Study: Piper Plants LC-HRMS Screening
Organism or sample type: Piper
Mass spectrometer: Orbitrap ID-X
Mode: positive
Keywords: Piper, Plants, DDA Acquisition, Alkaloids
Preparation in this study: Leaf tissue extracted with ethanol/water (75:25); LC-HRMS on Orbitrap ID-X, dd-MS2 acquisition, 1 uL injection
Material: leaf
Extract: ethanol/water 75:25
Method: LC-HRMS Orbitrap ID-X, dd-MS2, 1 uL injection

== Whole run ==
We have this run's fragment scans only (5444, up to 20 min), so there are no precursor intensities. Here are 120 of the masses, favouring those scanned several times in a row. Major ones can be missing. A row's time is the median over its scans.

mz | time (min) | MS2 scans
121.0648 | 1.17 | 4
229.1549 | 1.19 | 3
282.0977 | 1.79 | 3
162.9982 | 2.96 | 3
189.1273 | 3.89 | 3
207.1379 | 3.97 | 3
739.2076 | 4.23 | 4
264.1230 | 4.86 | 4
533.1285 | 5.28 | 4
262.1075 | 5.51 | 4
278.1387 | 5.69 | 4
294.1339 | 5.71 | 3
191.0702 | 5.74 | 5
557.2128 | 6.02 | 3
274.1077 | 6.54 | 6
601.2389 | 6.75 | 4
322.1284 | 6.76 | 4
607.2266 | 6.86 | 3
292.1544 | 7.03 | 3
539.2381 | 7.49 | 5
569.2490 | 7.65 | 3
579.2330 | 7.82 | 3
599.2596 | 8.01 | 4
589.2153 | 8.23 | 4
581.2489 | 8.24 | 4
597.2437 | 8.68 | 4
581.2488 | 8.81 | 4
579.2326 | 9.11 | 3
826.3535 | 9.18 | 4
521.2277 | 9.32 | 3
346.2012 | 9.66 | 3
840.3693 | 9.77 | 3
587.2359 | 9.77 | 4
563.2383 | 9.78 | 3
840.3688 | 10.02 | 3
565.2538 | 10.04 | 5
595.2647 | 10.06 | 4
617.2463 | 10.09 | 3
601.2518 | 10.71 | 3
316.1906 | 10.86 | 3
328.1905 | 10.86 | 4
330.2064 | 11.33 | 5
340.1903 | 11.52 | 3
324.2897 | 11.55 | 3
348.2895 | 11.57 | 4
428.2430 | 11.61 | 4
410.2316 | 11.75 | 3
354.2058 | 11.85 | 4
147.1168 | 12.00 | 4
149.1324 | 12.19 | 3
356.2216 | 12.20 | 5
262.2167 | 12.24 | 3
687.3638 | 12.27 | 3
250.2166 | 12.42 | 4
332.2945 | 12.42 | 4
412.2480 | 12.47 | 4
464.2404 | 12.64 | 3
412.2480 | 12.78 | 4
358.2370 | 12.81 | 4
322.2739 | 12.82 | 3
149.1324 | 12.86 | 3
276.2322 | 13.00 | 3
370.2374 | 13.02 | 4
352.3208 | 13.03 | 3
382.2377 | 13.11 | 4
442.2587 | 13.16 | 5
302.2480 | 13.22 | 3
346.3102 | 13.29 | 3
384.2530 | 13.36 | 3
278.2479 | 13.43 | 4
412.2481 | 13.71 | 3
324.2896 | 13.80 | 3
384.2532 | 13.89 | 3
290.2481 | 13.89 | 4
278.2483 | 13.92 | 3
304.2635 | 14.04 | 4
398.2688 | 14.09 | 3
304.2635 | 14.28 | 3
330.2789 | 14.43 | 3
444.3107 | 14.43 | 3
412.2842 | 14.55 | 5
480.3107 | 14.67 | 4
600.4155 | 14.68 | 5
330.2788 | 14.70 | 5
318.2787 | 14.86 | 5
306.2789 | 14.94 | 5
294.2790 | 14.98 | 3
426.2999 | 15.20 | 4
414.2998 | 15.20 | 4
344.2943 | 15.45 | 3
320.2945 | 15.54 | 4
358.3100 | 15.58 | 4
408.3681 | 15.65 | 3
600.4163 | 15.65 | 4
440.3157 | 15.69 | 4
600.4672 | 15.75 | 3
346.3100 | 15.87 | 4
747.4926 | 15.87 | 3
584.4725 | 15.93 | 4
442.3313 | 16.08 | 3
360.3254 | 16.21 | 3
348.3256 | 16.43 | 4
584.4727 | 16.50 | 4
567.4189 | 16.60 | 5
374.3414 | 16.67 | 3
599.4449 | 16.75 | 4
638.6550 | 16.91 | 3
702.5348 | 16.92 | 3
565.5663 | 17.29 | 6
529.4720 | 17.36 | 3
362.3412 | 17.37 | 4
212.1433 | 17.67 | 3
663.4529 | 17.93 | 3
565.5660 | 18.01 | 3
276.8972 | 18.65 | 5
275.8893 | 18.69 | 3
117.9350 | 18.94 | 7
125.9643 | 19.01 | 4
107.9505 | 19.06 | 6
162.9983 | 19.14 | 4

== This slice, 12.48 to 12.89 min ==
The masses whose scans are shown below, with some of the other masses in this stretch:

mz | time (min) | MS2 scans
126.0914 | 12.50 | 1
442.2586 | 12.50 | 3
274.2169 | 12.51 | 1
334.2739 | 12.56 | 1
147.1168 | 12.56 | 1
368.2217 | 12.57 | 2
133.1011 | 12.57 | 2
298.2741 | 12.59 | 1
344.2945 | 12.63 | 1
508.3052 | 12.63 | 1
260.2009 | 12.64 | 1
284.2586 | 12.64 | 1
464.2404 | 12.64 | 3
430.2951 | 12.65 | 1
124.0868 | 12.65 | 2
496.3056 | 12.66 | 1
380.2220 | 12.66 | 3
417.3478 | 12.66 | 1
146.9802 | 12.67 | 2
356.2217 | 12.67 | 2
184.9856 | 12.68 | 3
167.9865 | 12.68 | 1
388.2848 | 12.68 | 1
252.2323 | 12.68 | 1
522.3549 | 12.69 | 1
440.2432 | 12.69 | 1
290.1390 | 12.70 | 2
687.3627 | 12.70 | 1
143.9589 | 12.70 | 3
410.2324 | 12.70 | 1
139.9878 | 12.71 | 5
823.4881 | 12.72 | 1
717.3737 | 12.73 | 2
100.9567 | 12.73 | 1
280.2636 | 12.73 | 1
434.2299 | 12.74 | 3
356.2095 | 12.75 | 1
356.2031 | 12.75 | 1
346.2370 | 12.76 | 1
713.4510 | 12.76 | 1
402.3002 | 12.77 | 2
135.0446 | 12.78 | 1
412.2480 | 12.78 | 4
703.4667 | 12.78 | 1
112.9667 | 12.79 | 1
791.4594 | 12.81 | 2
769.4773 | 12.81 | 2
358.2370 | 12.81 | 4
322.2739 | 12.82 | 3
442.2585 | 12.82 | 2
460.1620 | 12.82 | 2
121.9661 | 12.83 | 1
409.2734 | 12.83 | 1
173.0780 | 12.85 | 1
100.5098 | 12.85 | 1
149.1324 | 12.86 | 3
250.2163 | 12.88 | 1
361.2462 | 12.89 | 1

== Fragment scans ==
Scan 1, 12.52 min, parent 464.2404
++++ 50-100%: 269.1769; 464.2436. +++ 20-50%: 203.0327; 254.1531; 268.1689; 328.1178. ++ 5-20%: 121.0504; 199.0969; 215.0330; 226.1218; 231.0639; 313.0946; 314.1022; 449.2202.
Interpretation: Candidate ion formulas, none certain: C26H35NNaO5+ 0.08. Fragments with one fitting formula: 121.0504 C5H5N4+.

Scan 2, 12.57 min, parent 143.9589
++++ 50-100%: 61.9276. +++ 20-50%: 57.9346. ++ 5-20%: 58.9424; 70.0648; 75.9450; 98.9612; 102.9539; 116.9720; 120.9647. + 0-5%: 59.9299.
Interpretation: Reads as inorganic or metal-containing ion. Estimated probability 0.80.

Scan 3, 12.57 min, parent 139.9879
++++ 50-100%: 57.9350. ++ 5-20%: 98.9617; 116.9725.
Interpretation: Reads as inorganic or metal-containing ion. Estimated probability 0.80.

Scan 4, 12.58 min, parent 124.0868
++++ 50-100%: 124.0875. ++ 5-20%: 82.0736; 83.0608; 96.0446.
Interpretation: Ion formula C6H10N3+; adduct and structure open.

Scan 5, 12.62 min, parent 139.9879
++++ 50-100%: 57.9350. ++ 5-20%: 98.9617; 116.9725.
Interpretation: Reads as inorganic or metal-containing ion. Estimated probability 0.80.

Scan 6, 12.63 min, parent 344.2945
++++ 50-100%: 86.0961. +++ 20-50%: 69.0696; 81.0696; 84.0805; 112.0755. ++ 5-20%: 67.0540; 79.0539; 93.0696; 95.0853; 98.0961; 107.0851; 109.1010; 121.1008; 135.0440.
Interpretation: Probably FA 18:4 amide of piperidine, C23H37NO, as [M+H]+. Estimated probability 0.86.
Annotated peaks:
- m/z 121.1008 C9H13+
- m/z 112.0755 C6H10NO+
- m/z 109.1010 C8H13+
- m/z 107.0851 C8H11+
- m/z 98.0961 C6H12N+
- m/z 95.0853 C7H11+
- m/z 93.0696 C7H9+
- m/z 86.0961 C5H12N+
- m/z 84.0805 C5H10N+
- m/z 81.0696 C6H9+
- m/z 79.0539 C6H7+
- m/z 69.0696 C5H9+
- m/z 67.0540 C5H7+

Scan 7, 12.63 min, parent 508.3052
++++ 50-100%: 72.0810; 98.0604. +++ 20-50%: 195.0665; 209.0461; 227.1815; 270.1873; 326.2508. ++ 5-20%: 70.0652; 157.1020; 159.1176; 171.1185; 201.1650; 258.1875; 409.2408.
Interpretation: Fragments with one fitting formula: 98.0604 C5H8NO+, 72.0810 C4H10N+, 70.0652 C4H8N+.

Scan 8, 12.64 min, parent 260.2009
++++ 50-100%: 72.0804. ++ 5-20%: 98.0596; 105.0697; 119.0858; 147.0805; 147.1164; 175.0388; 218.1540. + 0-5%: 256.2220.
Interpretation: Ion formula C17H26NO+; adduct and structure open. Estimated probability 0.98.
Annotated peaks:
- m/z 218.1540 C14H20NO+ (loss of C3H6)
- m/z 147.1164 C11H15+
- m/z 147.0805 C10H11O+
- m/z 119.0858 C9H11+
- m/z 105.0697 C8H9+
- m/z 98.0596 C5H8NO+
- m/z 72.0804 C4H10N+

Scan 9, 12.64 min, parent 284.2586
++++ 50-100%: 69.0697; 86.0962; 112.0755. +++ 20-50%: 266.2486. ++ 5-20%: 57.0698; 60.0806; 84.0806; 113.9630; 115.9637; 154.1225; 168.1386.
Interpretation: Likely formula C17H33NO2 ([M+H]+, ion C17H34NO2+). Estimated probability 0.95.
Chance of each structure for C17H33NO2 [M+H]+:
- CCCCCCCCCC(O)CC(=O)N1CCCCC1 (in silico) 0.09
- O=C(CCCCCCCCCCCO)N1CCCCC1 (in silico) 0.06
- CCCCCCCCCCC(O)C(=O)N1CCCCC1 (in silico) 0.03
- other 0.82
Annotated peaks:
- m/z 168.1386 C10H18NO+
- m/z 154.1225 C9H16NO+
- m/z 112.0755 C6H10NO+
- m/z 86.0962 C5H12N+
- m/z 84.0806 C5H10N+
- m/z 69.0697 C5H9+
- m/z 60.0806 C3H10N+
- m/z 57.0698 C4H9+

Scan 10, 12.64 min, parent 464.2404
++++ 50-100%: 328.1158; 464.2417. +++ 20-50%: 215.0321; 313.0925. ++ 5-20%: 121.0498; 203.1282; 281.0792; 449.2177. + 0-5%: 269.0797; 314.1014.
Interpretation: Best ion formula, uncertain: C26H35NNaO5+. Another ion of the same compound would help confirm this. Estimated probability 0.74.
Annotated peaks:
- m/z 464.2417 C26H35NNaO5+ (precursor)
- m/z 328.1158 C16H19NNaO5+
- m/z 314.1014 C17H16NO5+
- m/z 313.0925 C15H16NNaO5+•
- m/z 281.0792 C17H13O4+
- m/z 269.0797 C16H13O4+
- m/z 203.1282 C10H19O4+
- m/z 121.0498 C4H9O4+

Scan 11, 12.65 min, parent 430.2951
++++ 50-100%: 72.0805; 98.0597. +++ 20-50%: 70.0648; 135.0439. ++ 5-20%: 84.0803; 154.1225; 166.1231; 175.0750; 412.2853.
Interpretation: Ion formula C26H40NO4+; adduct and structure open. Estimated probability 1.00.
Annotated peaks:
- m/z 412.2853 C26H38NO3+ (loss of H2O)
- m/z 175.0750 C11H11O2+
- m/z 166.1231 C10H16NO+
- m/z 154.1225 C9H16NO+
- m/z 135.0439 C8H7O2+
- m/z 98.0597 C5H8NO+
- m/z 84.0803 C5H10N+
- m/z 72.0805 C4H10N+
- m/z 70.0648 C4H8N+

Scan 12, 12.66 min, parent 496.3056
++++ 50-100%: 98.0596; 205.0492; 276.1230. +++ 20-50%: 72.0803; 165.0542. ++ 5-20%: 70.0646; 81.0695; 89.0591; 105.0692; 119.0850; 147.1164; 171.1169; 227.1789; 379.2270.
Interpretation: Best ion formula, uncertain: C30H42NO5+. Estimated probability 0.78.
Annotated peaks:
- m/z 379.2270 C25H31O3+
- m/z 276.1230 C15H18NO4+
- m/z 227.1789 C17H23+
- m/z 205.0492 C11H9O4+
- m/z 171.1169 C13H15+
- m/z 165.0542 C9H9O3+
- m/z 147.1164 C11H15+
- m/z 119.0850 C9H11+
- m/z 105.0692 C8H9+
- m/z 98.0596 C5H8NO+
- m/z 81.0695 C6H9+
- m/z 72.0803 C4H10N+
- m/z 70.0646 C4H8N+

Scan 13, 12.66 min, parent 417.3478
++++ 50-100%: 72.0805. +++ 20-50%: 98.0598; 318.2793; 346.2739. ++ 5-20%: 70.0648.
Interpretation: Best ion formula, uncertain: C26H45N2O2+. Estimated probability 0.83.
Chance of each structure for C26H41NO2 [M+NH4]+:
- CC(C1C(O)CC2(C)C3CCC4C(C)(C)C(=O)C=CC45CC35CCC12C)N(C)C 0.13
- other 0.87
Annotated peaks:
- m/z 346.2739 C22H36NO2+ (loss of C4H9N)
- m/z 318.2793 C21H36NO+ (loss of C5H9NO)
- m/z 98.0598 C5H8NO+
- m/z 72.0805 C4H10N+
- m/z 70.0648 C4H8N+

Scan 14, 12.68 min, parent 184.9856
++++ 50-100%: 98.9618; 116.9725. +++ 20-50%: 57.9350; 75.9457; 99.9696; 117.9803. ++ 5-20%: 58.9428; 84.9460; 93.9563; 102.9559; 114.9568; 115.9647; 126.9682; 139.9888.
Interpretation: Reads as inorganic or metal-containing ion. Estimated probability 0.80.

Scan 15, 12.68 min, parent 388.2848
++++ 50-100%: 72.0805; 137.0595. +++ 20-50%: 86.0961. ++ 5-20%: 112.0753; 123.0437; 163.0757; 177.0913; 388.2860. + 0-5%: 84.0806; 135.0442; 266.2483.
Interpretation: Best ion formula, uncertain: C24H38NO3+. Estimated probability 0.79.
Annotated peaks:
- m/z 388.2860 C24H38NO3+ (precursor)
- m/z 266.2483 C17H32NO+
- m/z 177.0913 C11H13O2+
- m/z 163.0757 C10H11O2+
- m/z 137.0595 C8H9O2+
- m/z 135.0442 C8H7O2+
- m/z 123.0437 C7H7O2+
- m/z 112.0753 C6H10NO+
- m/z 86.0961 C5H12N+
- m/z 84.0806 C5H10N+
- m/z 72.0805 C4H10N+

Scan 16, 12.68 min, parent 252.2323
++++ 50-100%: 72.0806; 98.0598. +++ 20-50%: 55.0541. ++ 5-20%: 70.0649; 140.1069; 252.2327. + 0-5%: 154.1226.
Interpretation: A weak lead: FA 12:1 amide of pyrrolidine, C16H29NO, [M+H]+. Estimated probability 0.61.
Annotated peaks:
- m/z 252.2327 C16H30NO+ (precursor)
- m/z 154.1226 C9H16NO+ (loss of C7H14)
- m/z 140.1069 C8H14NO+
- m/z 98.0598 C5H8NO+
- m/z 72.0806 C4H10N+
- m/z 70.0649 C4H8N+
- m/z 55.0541 C4H7+

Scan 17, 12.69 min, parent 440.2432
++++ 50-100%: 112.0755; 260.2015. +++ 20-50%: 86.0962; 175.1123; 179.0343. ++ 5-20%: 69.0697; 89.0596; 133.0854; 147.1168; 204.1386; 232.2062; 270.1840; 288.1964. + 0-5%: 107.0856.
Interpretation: Fragments with one fitting formula: 147.1168 C11H15+, 133.0854 C6H13O3+, 112.0755 C6H10NO+, 89.0596 C4H9O2+, 86.0962 C5H12N+, 69.0697 C5H9+.

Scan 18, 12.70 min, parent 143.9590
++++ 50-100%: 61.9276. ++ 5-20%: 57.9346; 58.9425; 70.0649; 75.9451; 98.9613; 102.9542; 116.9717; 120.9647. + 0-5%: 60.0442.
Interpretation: Reads as inorganic or metal-containing ion. Estimated probability 0.80.

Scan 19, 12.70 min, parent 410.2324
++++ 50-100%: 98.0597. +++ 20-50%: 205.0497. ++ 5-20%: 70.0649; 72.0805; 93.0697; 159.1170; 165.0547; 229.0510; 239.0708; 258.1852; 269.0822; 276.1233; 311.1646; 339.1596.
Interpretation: Candidate ion formulas, none certain: C25H32NO4+ 0.85. The first would be C25H31NO4 as [M+H]+. If C25H32NO4+: assigned product ions: 339.1596 C21H23O4+, 311.1646 C20H23O3+, 276.1233 C15H18NO4+, 258.1852 C17H24NO+, 205.0497 C11H9O4+, 165.0547 C9H9O3+, 159.1170 C12H15+, 98.0597 C5H8NO+, 93.0697 C7H9+, 72.0805 C4H10N+, 70.0649 C4H8N+.

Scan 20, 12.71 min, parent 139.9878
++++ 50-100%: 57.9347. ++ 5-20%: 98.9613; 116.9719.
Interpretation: Reads as inorganic or metal-containing ion. Estimated probability 0.80.

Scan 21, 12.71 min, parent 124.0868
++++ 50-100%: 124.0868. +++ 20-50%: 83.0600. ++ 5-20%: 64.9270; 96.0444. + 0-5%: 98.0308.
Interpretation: Ion formula C6H10N3+; adduct and structure open. Estimated probability 0.99.
Annotated peaks:
- m/z 124.0868 C6H10N3+ (precursor)
- m/z 83.0600 C4H7N2+ (loss of C2H3N)

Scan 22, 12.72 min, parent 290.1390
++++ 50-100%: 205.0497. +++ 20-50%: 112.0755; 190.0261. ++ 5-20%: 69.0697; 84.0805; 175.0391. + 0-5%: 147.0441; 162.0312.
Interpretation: [M+H]+ of C16H19NO4; a weak lead is COc1cc2c(cc1C=CC(=O)N1CCCCC1)OCO2 or something close to it. Estimated probability 0.52.
Chance of each structure for C16H19NO4 [M+H]+:
- COc1cc2c(cc1C=CC(=O)N1CCCCC1)OCO2 0.40
- COc1cc(C=CC(=O)N2CCCCC2)cc2c1OCO2 0.04
- other 0.56
Annotated peaks:
- m/z 205.0497 C11H9O4+ (loss of C5H11N)
- m/z 190.0261 C10H6O4+•
- m/z 175.0391 C10H7O3+
- m/z 147.0441 C9H7O2+
- m/z 112.0755 C6H10NO+
- m/z 84.0805 C5H10N+
- m/z 69.0697 C5H9+

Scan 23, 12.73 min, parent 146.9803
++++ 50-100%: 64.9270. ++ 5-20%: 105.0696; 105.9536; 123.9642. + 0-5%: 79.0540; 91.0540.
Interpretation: Reads as inorganic or metal-containing ion. A better scan would help confirm this. Estimated probability 0.78.

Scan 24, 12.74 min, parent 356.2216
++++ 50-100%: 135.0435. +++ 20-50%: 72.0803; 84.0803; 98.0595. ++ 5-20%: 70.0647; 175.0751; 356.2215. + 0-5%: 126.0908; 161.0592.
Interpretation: Ion formula C22H30NO3+; adduct and structure open. Estimated probability 1.00.
Annotated peaks:
- m/z 356.2215 C22H30NO3+ (precursor)
- m/z 175.0751 C11H11O2+
- m/z 161.0592 C10H9O2+
- m/z 135.0435 C8H7O2+
- m/z 126.0908 C7H12NO+
- m/z 98.0595 C5H8NO+
- m/z 84.0803 C5H10N+
- m/z 72.0803 C4H10N+
- m/z 70.0647 C4H8N+

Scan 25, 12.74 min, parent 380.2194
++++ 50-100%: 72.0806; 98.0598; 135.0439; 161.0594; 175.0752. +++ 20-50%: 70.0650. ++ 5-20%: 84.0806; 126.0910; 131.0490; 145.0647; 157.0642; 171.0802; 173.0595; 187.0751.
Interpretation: Likely formula C22H31NO3 ([M+Na]+, ion C22H31NNaO3+). Another ion of the same compound would help confirm this. Estimated probability 0.91.
Annotated peaks:
- m/z 187.0751 C12H11O2+
- m/z 175.0752 C11H11O2+
- m/z 173.0595 C11H9O2+
- m/z 171.0802 C12H11O+
- m/z 161.0594 C10H9O2+
- m/z 157.0642 C11H9O+
- m/z 145.0647 C10H9O+
- m/z 135.0439 C8H7O2+
- m/z 131.0490 C9H7O+
- m/z 126.0910 C7H12NO+
- m/z 98.0598 C5H8NO+
- m/z 84.0806 C5H10N+
- m/z 72.0806 C4H10N+
- m/z 70.0650 C4H8N+

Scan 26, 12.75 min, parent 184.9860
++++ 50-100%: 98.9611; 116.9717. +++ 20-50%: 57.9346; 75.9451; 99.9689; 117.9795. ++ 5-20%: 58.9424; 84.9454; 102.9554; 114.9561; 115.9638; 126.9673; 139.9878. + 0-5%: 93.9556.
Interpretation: Reads as inorganic or metal-containing ion. Estimated probability 0.80.

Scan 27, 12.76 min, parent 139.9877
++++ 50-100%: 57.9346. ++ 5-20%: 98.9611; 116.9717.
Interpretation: Reads as inorganic or metal-containing ion. Estimated probability 0.80.

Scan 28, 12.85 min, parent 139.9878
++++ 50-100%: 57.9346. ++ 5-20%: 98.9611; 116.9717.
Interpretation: Reads as inorganic or metal-containing ion. Estimated probability 0.80.

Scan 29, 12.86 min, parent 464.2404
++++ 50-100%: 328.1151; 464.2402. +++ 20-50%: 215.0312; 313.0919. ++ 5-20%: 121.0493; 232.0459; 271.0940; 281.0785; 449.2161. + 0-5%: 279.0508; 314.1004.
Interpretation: Likely formula C26H35NO5 ([M+Na]+, ion C26H35NNaO5+). Another ion of the same compound would help confirm this. Estimated probability 0.76.
Annotated peaks:
- m/z 464.2402 C26H35NNaO5+ (precursor)
- m/z 328.1151 C16H19NNaO5+
- m/z 314.1004 C15H17NNaO5+
- m/z 313.0919 C15H16NNaO5+•
- m/z 281.0785 C15H14NaO4+
- m/z 271.0940 C14H16NaO4+
- m/z 215.0312 C10H8NaO4+
- m/z 121.0493 C4H9O4+

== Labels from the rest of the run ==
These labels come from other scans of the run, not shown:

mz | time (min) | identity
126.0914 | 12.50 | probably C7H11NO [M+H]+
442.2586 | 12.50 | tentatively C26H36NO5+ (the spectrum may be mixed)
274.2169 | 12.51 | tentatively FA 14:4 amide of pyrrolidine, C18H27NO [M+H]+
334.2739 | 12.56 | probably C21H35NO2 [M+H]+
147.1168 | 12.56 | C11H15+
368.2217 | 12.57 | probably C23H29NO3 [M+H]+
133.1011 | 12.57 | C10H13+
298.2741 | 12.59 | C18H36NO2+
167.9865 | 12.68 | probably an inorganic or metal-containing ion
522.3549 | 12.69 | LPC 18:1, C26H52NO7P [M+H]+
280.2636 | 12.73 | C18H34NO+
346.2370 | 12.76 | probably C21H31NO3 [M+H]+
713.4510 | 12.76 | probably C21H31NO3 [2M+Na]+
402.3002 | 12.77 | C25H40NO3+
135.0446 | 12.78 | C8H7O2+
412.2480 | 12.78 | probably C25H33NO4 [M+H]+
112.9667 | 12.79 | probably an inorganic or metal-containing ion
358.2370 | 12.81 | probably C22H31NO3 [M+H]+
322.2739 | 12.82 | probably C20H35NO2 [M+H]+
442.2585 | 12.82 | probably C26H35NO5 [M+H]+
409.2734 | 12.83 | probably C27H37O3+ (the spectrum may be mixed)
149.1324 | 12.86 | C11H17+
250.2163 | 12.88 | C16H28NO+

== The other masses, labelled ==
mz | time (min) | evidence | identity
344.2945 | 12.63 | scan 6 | likely FA 18:4 amide of piperidine, C23H37NO [M+H]+
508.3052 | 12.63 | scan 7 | unknown
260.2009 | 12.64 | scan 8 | C17H26NO+
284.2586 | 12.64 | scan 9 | probably C17H33NO2 [M+H]+
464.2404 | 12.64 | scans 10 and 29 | probably C26H35NO5 [M+Na]+
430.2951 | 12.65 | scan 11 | C26H40NO4+
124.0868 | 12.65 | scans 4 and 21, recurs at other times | probably C6H10N3+ (perhaps background, or a peak's tail)
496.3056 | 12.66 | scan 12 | tentatively C30H42NO5+
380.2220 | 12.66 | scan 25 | probably C22H31NO3 [M+Na]+
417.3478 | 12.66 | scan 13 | tentatively C26H45N2O2+
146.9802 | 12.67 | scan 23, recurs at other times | probably an inorganic or metal-containing ion (perhaps background, or a peak's tail)
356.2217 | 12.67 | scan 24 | C22H30NO3+
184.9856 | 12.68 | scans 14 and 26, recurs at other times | probably an inorganic or metal-containing ion (perhaps background, or a peak's tail)
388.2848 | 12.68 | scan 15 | tentatively C24H38NO3+
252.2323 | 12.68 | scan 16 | tentatively FA 12:1 amide of pyrrolidine, C16H29NO [M+H]+
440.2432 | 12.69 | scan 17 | unknown
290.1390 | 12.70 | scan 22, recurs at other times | tentatively COc1cc2c(cc1C=CC(=O)N1CCCCC1)OCO2 or an isomer, C16H19NO4 [M+H]+ (perhaps background, or a peak's tail)
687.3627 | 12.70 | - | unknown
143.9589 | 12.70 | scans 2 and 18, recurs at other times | probably an inorganic or metal-containing ion (perhaps background, or a peak's tail)
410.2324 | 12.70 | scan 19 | unknown
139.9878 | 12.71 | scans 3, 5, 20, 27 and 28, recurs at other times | probably an inorganic or metal-containing ion (perhaps background, or a peak's tail)
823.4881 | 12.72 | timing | probably [2M+H]+ of the molecule that gives 412.2480 (C25H33NO4)
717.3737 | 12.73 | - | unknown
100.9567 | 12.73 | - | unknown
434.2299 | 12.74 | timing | probably [M+Na]+ of the molecule that gives 412.2480 (C25H33NO4)
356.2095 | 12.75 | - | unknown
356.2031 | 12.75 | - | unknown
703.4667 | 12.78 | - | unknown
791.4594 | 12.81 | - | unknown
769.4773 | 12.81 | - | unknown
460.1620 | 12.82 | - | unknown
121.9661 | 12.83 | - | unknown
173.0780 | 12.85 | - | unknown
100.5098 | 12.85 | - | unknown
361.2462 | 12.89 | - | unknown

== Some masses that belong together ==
- At 12.78 min, 3 masses probably come from one molecule, C25H33NO4: 412.2480 [M+H]+, 434.2299 [M+Na]+ and 823.4881 [2M+H]+.